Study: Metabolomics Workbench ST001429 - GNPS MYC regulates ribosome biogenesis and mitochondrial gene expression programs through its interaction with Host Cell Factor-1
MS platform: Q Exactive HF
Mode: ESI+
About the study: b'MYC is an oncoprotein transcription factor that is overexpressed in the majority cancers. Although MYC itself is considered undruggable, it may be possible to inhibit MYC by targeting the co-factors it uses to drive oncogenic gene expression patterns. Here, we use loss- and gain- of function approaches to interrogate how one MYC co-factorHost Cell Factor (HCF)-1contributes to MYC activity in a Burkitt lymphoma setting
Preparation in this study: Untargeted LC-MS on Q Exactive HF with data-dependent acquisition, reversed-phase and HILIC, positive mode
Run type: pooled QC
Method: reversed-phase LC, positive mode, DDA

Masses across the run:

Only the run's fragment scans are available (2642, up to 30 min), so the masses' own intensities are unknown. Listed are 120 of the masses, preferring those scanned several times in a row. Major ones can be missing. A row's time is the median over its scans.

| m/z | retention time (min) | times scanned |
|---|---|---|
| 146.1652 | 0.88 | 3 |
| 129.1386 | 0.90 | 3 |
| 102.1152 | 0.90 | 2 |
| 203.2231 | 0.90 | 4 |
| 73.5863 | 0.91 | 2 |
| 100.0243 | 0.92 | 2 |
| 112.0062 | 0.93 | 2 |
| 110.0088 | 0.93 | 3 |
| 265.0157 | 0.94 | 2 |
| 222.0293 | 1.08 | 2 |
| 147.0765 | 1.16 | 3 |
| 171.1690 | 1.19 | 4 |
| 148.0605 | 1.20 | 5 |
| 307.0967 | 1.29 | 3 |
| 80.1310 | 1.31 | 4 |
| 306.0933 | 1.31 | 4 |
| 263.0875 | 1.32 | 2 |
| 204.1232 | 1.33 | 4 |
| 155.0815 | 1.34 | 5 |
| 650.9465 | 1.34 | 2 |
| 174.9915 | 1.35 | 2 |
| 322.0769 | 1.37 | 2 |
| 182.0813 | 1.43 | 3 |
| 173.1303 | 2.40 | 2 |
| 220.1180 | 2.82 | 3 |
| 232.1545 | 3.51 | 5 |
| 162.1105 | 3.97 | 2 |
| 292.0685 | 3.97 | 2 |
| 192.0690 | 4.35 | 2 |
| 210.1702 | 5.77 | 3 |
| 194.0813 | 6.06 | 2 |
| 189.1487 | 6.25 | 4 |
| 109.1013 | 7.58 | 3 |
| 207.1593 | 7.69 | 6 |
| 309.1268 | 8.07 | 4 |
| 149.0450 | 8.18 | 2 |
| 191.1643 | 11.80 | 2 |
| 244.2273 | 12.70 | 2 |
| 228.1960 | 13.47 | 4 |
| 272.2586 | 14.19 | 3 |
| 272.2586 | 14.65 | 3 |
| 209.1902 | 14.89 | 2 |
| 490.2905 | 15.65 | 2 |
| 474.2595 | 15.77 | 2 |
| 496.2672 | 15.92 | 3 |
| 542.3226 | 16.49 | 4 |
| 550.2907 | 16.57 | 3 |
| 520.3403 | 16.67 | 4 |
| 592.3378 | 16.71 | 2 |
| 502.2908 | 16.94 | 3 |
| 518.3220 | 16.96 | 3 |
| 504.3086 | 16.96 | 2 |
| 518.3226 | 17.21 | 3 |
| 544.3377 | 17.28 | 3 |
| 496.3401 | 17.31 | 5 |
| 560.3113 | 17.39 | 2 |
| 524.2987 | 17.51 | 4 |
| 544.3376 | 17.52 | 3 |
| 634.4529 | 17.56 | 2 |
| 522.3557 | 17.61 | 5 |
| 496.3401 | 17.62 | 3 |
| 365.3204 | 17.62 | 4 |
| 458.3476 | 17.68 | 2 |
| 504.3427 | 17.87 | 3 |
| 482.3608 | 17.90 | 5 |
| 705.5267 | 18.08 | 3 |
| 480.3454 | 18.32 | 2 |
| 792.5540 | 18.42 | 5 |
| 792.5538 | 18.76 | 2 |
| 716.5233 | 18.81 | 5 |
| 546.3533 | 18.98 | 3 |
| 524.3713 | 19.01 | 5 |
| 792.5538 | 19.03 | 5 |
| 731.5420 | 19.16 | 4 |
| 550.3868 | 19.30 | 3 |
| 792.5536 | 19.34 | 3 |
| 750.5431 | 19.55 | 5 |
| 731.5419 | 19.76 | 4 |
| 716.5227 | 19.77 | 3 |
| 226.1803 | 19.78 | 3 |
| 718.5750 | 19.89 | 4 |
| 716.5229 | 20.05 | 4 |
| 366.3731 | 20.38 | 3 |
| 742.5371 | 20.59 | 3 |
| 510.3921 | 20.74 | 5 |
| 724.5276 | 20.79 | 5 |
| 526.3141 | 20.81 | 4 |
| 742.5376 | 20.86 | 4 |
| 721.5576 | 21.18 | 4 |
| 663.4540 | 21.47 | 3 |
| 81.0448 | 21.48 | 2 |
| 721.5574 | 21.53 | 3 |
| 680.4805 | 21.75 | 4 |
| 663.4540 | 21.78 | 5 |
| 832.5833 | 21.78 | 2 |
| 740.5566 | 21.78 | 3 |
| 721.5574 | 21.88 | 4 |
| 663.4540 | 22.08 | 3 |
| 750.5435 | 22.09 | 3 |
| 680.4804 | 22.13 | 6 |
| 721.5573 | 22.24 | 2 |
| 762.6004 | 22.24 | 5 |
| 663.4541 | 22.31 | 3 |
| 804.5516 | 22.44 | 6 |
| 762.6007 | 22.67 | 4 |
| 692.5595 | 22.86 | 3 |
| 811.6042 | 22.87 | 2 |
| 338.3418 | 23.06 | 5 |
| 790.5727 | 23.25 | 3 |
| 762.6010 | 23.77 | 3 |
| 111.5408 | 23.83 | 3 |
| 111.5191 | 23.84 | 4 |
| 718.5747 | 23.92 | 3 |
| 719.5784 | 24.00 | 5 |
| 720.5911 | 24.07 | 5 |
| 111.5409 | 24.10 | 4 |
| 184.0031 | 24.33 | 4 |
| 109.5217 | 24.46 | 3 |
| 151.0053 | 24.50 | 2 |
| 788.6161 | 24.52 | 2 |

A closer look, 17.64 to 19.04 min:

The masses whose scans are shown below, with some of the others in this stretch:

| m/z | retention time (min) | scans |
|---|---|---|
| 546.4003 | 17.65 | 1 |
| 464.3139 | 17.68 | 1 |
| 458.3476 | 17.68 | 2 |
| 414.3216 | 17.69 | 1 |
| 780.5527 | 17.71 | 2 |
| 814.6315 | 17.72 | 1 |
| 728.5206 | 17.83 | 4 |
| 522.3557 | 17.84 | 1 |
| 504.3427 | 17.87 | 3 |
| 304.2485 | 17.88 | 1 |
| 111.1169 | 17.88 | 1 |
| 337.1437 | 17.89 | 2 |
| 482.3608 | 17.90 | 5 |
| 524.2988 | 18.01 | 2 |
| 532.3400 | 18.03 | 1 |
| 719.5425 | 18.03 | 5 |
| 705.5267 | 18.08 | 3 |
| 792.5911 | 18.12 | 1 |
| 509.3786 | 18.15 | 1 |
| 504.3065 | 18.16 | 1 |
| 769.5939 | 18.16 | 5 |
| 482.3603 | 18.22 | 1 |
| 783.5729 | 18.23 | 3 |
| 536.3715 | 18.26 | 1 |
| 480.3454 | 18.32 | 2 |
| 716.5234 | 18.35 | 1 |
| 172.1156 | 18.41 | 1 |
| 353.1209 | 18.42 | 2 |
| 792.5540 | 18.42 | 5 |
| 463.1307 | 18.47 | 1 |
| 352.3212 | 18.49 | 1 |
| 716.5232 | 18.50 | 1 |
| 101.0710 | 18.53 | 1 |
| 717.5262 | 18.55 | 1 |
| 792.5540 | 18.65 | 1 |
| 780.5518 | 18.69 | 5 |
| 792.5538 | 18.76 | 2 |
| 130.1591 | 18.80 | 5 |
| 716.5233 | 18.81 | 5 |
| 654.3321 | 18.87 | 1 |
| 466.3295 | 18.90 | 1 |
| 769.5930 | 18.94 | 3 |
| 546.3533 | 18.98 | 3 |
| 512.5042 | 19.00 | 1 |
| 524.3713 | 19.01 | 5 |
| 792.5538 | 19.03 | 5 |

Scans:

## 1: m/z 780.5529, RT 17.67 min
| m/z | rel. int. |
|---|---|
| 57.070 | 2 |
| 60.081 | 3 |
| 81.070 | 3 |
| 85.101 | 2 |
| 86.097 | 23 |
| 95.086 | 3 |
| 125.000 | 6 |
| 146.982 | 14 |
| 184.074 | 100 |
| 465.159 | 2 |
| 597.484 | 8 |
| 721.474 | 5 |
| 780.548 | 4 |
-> Probably PC 36:5, C44H78NO8P, as [M+H]+.
Annotated peaks: 86.097 C5H12N+; 125.000 C2H6O4P+; 184.074 C5H15NO4P+; 780.548 precursor

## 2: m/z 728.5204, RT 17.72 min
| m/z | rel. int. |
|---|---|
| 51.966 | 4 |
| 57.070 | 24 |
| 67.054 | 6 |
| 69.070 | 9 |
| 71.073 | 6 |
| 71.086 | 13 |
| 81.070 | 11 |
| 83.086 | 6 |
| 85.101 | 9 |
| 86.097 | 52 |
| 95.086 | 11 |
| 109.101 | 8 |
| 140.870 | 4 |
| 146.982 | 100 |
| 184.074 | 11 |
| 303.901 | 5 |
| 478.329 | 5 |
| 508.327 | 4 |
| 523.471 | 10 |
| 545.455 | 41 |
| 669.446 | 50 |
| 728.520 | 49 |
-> C38H76NNaO8P+; most likely C38H76NO8P as [M+Na]+. No structure assigned.
Annotated peaks: 57.070 C4H9+; 67.054 C5H7+; 69.070 C5H9+; 71.086 C5H11+; 81.070 C6H9+; 83.086 C6H11+; 85.101 C6H13+; 86.097 C5H12N+; 95.086 C7H11+; 109.101 C8H13+; 146.982 C2H5NaO4P+; 523.471 C31H64NaO4+; 545.455 C33H62NaO4+; 669.446 C35H67NaO8P+ loss of C3H9N; 728.520 precursor

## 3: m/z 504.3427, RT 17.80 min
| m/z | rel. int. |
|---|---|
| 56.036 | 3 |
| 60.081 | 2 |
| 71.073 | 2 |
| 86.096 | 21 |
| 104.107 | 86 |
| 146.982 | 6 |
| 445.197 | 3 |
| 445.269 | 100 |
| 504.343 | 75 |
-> Tentatively the lipid LPC O-16:0 (C24H52NO6P, [M+Na]+).
Annotated peaks: 86.096 C5H12N+; 104.107 C5H14NO+; 146.982 C2H5NaO4P+; 445.269 C21H43NaO6P+ loss of C3H9N; 504.343 precursor

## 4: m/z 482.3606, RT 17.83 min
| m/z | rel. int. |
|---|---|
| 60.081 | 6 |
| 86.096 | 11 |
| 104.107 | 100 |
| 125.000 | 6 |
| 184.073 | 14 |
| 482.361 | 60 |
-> Appears at about the same time as scan 3, and together they fit one molecule, C24H52NO6P, as [M+Na]+ there and [M+H]+ here. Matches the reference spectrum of LPC O-16:0: C24H52NO6P, ion [M+H]+. Branching and the place of the chain on the backbone are not determined.
Annotated peaks: 60.081 C3H10N+; 86.096 C5H12N+; 104.107 C5H14NO+; 125.000 C2H6O4P+; 184.073 C5H15NO4P+; 482.361 precursor

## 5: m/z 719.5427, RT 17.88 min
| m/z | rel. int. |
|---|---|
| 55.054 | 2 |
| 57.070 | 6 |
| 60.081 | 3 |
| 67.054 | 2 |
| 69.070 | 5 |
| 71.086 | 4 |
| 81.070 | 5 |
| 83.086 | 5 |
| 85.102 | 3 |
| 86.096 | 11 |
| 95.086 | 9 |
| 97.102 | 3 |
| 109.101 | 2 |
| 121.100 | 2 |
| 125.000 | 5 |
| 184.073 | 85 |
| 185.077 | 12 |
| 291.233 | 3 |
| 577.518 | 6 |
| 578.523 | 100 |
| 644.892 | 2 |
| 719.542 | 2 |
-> Losses from the precursor: C2H8NO4P to 578.523. Small ions: 95.086 C7H11+, 86.096 C5H12N+, 81.070 C6H9+, 57.070 C4H9+.

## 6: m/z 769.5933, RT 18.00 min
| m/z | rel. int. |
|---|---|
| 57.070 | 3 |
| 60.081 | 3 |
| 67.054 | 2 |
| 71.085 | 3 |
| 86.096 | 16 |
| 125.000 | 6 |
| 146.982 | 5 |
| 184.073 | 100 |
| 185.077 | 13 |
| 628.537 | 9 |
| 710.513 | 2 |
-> Probably PC O-36:4, C44H82NO7P, as [M+H]+. What was isolated is the M+1 isotope of that ion.

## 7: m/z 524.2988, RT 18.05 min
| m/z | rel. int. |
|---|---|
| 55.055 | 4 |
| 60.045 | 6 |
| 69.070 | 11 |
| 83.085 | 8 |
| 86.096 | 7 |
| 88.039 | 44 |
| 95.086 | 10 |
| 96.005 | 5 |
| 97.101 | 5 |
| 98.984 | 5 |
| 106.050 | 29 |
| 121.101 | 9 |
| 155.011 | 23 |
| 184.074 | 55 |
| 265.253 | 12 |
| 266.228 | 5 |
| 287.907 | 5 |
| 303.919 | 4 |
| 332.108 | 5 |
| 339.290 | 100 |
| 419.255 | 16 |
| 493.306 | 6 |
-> Probably LPS 18:1, C24H46NO9P, as [M+H]+.
Annotated peaks: 55.055 C4H7+; 60.045 C2H6NO+; 69.070 C5H9+; 83.085 C6H11+; 86.096 C5H12N+; 88.039 C3H6NO2+; 95.086 C7H11+; 97.101 C7H13+; 98.984 H4O4P+; 106.050 C3H8NO3+; 121.101 C9H13+; 155.011 C3H8O5P+; 184.074 C5H15NO4P+; 265.253 C18H33O+; 339.290 C21H39O3+; 419.255 C21H40O6P+

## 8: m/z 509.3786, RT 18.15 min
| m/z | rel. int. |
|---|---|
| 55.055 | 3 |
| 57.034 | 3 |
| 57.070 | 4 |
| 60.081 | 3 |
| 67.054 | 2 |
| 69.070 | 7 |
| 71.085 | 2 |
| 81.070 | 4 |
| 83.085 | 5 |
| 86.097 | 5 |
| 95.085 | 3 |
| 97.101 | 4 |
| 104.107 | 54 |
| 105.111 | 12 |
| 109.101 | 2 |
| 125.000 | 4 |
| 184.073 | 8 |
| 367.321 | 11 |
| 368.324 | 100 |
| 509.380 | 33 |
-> Small ions: 104.107 C5H14NO+, 86.097 C5H12N+, 69.070 C5H9+. Commonly read as 104.107 (choline), though other structures fit.

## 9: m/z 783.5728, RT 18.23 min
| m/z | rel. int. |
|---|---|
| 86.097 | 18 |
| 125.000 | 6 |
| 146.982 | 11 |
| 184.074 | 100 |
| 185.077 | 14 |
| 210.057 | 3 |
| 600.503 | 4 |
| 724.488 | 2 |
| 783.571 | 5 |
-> Ion formula probably C42H82NNaO8P+. What was isolated is the M+1 isotope of that ion.

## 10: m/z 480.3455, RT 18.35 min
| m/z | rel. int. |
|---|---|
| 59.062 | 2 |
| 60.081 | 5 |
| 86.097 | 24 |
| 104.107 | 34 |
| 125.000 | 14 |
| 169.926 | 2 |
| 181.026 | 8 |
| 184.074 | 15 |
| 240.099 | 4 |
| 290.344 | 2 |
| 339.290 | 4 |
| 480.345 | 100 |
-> C24H51NO6P+; most likely C24H50NO6P as [M+H]+. No structure assigned. Class: Glycerophospholipids.
Annotated peaks: 60.081 C3H10N+; 86.097 C5H12N+; 104.107 C5H14NO+; 125.000 C2H6O4P+; 181.026 C5H10O5P+; 184.074 C5H15NO4P+; 240.099 C8H19NO5P+; 339.290 C21H39O3+; 480.345 precursor

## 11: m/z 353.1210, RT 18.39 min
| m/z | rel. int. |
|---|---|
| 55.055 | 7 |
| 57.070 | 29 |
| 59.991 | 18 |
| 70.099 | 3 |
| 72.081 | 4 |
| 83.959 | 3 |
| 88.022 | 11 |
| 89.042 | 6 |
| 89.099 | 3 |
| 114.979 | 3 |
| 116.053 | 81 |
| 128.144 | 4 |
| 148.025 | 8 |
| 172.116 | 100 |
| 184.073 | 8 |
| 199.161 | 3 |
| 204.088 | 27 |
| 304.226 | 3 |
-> Small ions: 57.070 C4H9+, 55.055 C4H7+.

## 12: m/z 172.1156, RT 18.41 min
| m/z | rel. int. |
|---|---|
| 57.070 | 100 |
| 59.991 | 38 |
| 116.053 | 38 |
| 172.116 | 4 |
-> C9H18NS+; most likely C9H17NS as [M+H]+. No structure assigned.
Chance of each structure for C9H17NS [M+H]+: 1-isothiocyanato-2,4,4-trimethylpentane, CC(CN=C=S)CC(C)(C)C, p=15%; CC(C)CCCCCN=C=S (in silico), p=7%; 1-isothiocyanatooctane, CCCCCCCCN=C=S, p=5%; none of these, p=73%
Annotated peaks: 57.070 C4H9+; 59.991 CH2NS+; 116.053 C5H10NS+ loss of C4H8; 172.116 precursor

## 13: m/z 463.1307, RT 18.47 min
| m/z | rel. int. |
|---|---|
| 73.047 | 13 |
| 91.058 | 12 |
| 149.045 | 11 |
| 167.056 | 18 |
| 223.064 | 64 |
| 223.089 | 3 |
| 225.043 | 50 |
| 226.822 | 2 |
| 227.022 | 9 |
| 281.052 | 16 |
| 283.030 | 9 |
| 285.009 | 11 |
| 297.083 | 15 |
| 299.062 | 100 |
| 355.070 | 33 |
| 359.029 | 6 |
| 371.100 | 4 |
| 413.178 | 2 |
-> [M+H-2H2O]+ of C23H25F3N2O5S; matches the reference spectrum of CC1CN(c2ccc(OC(F)(F)F)cc2)CC(C)N1S(=O)(=O)c1cccc2c1CC(C(=O)O)C2.
Annotated peaks: 91.058 C4H11S+; 281.052 C16H7F2N2O+; 299.062 C16H9F2N2O2+; 355.070 C19H10F3N2O2+

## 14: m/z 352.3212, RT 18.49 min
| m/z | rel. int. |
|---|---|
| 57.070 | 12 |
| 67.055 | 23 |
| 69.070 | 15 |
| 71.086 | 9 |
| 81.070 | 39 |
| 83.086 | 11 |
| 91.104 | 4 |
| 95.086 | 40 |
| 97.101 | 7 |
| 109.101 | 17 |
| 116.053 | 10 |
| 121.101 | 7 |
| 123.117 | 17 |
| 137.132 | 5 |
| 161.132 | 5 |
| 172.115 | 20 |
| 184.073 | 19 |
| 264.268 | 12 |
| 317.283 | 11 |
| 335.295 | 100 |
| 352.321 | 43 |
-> C22H42NO2+; most likely C22H38O2 as [M+NH4]+. No structure assigned. Class: Fatty Acyls.
Annotated peaks: 57.070 C4H9+; 67.055 C5H7+; 69.070 C5H9+; 71.086 C5H11+; 81.070 C6H9+; 83.086 C6H11+; 95.086 C7H11+; 97.101 C7H13+; 109.101 C8H13+; 121.101 C9H13+; 123.117 C9H15+; 137.132 C10H17+; 161.132 C12H17+; 264.268 C18H34N+ loss of C4H8O2; 317.283 C22H37O+ loss of H2O + NH3; 335.295 C22H39O2+ loss of NH3; 352.321 precursor

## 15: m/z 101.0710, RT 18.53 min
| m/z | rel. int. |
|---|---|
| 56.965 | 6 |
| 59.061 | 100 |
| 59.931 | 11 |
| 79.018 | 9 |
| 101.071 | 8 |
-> C4H9N2O+; most likely C4H8N2O as [M+H]+. No structure assigned.
Annotated peaks: 59.061 C2H7N2+ loss of C2H2O; 101.071 precursor

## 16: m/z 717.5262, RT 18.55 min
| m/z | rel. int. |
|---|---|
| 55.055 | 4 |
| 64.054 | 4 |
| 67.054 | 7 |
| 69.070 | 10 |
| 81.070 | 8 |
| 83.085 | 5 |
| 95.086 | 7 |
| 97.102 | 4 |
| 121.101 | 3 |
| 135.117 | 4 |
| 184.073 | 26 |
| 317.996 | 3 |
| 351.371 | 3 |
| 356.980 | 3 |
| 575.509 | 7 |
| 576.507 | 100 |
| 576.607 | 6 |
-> Composition C39H75NO8P+; not identified further. What was isolated is the M+1 isotope of that ion.

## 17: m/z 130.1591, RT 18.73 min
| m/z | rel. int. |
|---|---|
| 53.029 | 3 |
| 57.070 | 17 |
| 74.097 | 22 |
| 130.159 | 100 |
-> Composition C8H20N+; not identified further. Class: Organonitrogen compounds.
Annotated peaks: 57.070 C4H9+ loss of C4H11N; 74.097 C4H12N+ loss of C4H8; 130.159 precursor

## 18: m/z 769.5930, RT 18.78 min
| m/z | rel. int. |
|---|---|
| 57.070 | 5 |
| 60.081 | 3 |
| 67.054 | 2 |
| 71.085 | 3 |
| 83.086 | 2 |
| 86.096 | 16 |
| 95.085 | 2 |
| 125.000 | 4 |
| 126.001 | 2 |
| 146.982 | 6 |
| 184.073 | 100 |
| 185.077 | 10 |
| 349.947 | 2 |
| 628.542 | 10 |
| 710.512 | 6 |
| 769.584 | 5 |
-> Probably PC O-36:4, C44H82NO7P, as [M+H]+. What was isolated is the M+1 isotope of that ion.

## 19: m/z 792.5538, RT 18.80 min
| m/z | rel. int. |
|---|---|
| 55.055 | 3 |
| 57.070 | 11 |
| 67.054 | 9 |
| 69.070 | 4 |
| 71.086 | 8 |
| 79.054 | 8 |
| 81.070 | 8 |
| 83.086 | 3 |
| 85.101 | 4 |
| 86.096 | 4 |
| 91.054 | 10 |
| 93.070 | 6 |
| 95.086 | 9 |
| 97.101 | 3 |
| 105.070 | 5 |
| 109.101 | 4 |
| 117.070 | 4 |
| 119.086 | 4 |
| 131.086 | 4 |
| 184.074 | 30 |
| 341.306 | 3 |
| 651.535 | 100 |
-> Composition C45H79NO8P+; not identified further.
Annotated peaks: 57.070 C4H9+; 67.054 C5H7+; 69.070 C5H9+; 71.086 C5H11+; 79.054 C6H7+; 81.070 C6H9+; 91.054 C7H7+; 93.070 C7H9+; 95.086 C7H11+; 105.070 C8H9+; 117.070 C9H9+; 131.086 C10H11+; 184.074 C5H15NO4P+; 651.535 C43H71O4+

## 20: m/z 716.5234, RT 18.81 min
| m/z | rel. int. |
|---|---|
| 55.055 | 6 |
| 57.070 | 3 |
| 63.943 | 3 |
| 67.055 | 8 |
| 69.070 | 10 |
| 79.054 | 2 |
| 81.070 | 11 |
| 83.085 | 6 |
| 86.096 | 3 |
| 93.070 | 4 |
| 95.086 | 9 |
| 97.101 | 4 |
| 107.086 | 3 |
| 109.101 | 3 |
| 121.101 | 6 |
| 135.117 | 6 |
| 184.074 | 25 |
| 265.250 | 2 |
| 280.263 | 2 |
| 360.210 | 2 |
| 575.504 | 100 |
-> Composition C39H75NO8P+; not identified further. Class: Glycerophospholipids.
Annotated peaks: 55.055 C4H7+; 67.055 C5H7+; 69.070 C5H9+; 81.070 C6H9+; 83.085 C6H11+; 93.070 C7H9+; 95.086 C7H11+; 121.101 C9H13+; 135.117 C10H15+; 184.074 C5H15NO4P+; 575.504 C37H67O4+

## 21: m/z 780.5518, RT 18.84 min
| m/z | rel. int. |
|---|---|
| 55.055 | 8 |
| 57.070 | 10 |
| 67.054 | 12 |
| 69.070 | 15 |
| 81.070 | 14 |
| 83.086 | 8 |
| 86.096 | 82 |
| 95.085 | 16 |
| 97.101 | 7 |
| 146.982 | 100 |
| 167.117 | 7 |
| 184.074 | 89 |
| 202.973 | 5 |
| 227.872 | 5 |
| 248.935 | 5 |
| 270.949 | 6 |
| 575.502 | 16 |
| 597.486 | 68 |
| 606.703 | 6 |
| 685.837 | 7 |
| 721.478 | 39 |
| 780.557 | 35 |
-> C42H80NNaO8P+; most likely C42H80NO8P as [M+Na]+. No structure assigned.
Annotated peaks: 55.055 C4H7+; 57.070 C4H9+; 67.054 C5H7+; 69.070 C5H9+; 81.070 C6H9+; 83.086 C6H11+; 86.096 C5H12N+; 95.085 C7H11+; 97.101 C7H13+; 146.982 C2H5NaO4P+; 202.973 C6H4O6P+; 575.502 C35H68NaO4+; 721.478 C39H71NaO8P+ loss of C3H9N; 780.557 precursor

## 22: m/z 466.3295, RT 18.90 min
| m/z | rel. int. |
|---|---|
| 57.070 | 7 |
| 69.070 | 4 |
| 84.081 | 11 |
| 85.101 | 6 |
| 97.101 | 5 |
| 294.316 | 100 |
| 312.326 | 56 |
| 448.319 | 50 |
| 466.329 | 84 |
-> C23H49NO6P+; most likely C23H48NO6P as [M+H]+. No structure assigned.
Annotated peaks: 57.070 C4H9+; 69.070 C5H9+; 84.081 C5H10N+; 85.101 C6H13+; 97.101 C7H13+; 294.316 C20H40N+; 312.326 C20H42NO+; 448.319 C23H47NO5P+ loss of H2O; 466.329 precursor

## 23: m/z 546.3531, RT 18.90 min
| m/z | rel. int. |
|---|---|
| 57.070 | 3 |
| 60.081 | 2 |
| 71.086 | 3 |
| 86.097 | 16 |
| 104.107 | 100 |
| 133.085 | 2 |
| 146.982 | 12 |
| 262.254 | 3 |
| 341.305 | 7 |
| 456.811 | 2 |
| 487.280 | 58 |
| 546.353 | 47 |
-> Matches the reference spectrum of LPC 18:0: C26H54NO7P, ion [M+Na]+. Branching and the place of the chain on the backbone are not determined.
Annotated peaks: 86.097 C5H12N+; 104.107 C5H14NO+; 146.982 C2H5NaO4P+; 341.305 C21H41O3+; 487.280 C23H45NaO7P+ loss of C3H9N; 546.353 precursor

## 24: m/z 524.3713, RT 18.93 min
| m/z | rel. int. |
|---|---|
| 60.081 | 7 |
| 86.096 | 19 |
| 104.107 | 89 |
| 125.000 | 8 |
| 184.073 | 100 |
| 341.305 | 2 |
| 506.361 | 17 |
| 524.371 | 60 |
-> Appears at about the same time as scan 23, and together they fit one molecule, C26H54NO7P, as [M+Na]+ there and [M+H]+ here. Level 3: LPC 18:0 | C26H54NO7P | [M+H]+. The spectrum gives chain length, not branching or attachment site.
Annotated peaks: 60.081 C3H10N+; 86.096 C5H12N+; 104.107 C5H14NO+; 125.000 C2H6O4P+; 184.073 C5H15NO4P+; 506.361 C26H53NO6P+ loss of H2O; 524.371 precursor

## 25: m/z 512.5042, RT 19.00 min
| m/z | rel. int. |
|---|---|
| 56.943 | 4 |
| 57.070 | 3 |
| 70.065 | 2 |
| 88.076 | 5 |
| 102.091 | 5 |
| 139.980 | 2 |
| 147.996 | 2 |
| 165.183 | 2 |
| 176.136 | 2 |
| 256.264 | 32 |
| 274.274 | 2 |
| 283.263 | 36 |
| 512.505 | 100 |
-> Composition C32H66NO3+; not identified further.
Annotated peaks: 57.070 C4H9+; 70.065 C4H8N+; 88.076 C4H10NO+; 102.091 C5H12NO+; 256.264 C16H34NO+; 274.274 C16H36NO2+; 283.263 C18H35O2+; 512.505 precursor

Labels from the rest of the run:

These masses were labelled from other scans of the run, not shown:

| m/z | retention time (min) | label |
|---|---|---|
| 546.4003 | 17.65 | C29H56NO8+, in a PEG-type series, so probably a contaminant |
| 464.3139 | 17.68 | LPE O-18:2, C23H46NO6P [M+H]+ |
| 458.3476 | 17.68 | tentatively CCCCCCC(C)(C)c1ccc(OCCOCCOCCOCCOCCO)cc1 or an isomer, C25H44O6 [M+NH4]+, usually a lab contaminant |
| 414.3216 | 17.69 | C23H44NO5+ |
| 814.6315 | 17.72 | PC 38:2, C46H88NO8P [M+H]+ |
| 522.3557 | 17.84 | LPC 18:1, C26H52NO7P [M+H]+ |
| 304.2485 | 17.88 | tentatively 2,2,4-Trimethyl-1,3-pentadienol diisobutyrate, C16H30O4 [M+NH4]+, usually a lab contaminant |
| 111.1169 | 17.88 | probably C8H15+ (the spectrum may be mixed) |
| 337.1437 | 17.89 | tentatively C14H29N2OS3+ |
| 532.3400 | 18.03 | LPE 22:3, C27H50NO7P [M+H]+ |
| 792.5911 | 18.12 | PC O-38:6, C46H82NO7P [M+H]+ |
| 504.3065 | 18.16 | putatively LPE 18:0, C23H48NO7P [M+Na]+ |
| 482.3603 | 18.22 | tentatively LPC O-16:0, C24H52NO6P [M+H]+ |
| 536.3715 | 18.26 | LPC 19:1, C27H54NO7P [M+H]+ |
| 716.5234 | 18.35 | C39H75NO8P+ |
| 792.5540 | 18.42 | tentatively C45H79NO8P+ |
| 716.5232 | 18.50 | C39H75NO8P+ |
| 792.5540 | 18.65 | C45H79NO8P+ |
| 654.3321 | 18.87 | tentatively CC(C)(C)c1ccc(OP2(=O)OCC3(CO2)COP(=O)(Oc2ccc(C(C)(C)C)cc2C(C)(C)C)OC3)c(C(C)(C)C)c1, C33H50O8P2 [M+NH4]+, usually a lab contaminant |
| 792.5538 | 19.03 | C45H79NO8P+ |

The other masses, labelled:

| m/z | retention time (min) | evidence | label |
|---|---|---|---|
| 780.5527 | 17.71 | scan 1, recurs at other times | likely PC 36:5, C44H78NO8P [M+H]+ (perhaps background, or a peak's tail) |
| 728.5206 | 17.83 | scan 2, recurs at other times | probably C38H76NO8P [M+Na]+ (perhaps background, or a peak's tail) |
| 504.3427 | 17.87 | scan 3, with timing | probably [M+Na]+ of the molecule that gives 482.3608 (putatively LPC O-16:0) |
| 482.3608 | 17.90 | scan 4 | putatively LPC O-16:0, C24H52NO6P [M+H]+ |
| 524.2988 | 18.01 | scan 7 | likely LPS 18:1, C24H46NO9P [M+H]+ |
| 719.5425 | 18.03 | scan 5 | unknown |
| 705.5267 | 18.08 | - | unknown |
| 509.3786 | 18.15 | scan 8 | unknown |
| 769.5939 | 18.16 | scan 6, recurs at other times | perhaps an isotope peak of C44H83NO7P+ (perhaps background, or a peak's tail) |
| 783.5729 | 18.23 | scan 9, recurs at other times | perhaps an isotope peak of C42H82NNaO8P+ (perhaps background, or a peak's tail) |
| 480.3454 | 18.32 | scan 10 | probably C24H50NO6P [M+H]+ |
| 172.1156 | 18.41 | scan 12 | probably C9H17NS [M+H]+ |
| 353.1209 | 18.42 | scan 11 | unknown |
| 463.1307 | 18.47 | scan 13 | putatively CC1CN(c2ccc(OC(F)(F)F)cc2)CC(C)N1S(=O)(=O)c1cccc2c1CC(C(=O)O)C2, C23H25F3N2O5S [M+H-2H2O]+ |
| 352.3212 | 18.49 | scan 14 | probably C22H38O2 [M+NH4]+ |
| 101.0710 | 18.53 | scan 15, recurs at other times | probably C4H8N2O [M+H]+ (perhaps background, or a peak's tail) |
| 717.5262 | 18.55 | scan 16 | perhaps an isotope peak of C39H75NO8P+ |
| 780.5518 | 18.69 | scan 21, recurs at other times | probably C42H80NO8P [M+Na]+ (perhaps background, or a peak's tail) |
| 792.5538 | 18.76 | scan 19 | C45H79NO8P+ |
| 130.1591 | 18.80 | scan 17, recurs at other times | C8H20N+ (perhaps background, or a peak's tail) |
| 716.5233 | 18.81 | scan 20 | C39H75NO8P+ |
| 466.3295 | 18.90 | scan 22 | probably C23H48NO6P [M+H]+ |
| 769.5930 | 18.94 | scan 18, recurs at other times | perhaps an isotope peak of C44H83NO7P+ (perhaps background, or a peak's tail) |
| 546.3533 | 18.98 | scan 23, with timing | probably [M+Na]+ of the molecule that gives 524.3713 (LPC 18:0) |
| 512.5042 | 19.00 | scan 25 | C32H66NO3+ |
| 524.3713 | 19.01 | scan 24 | LPC 18:0, C26H54NO7P [M+H]+ |

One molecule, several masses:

- At 17.90 min, 2 masses probably come from one molecule, putatively LPC O-16:0 (C24H52NO6P): 482.3608 [M+H]+ and 504.3427 [M+Na]+.
- At 19.01 min, 2 masses probably come from one molecule, LPC 18:0 (C26H54NO7P): 524.3713 [M+H]+ and 546.3533 [M+Na]+.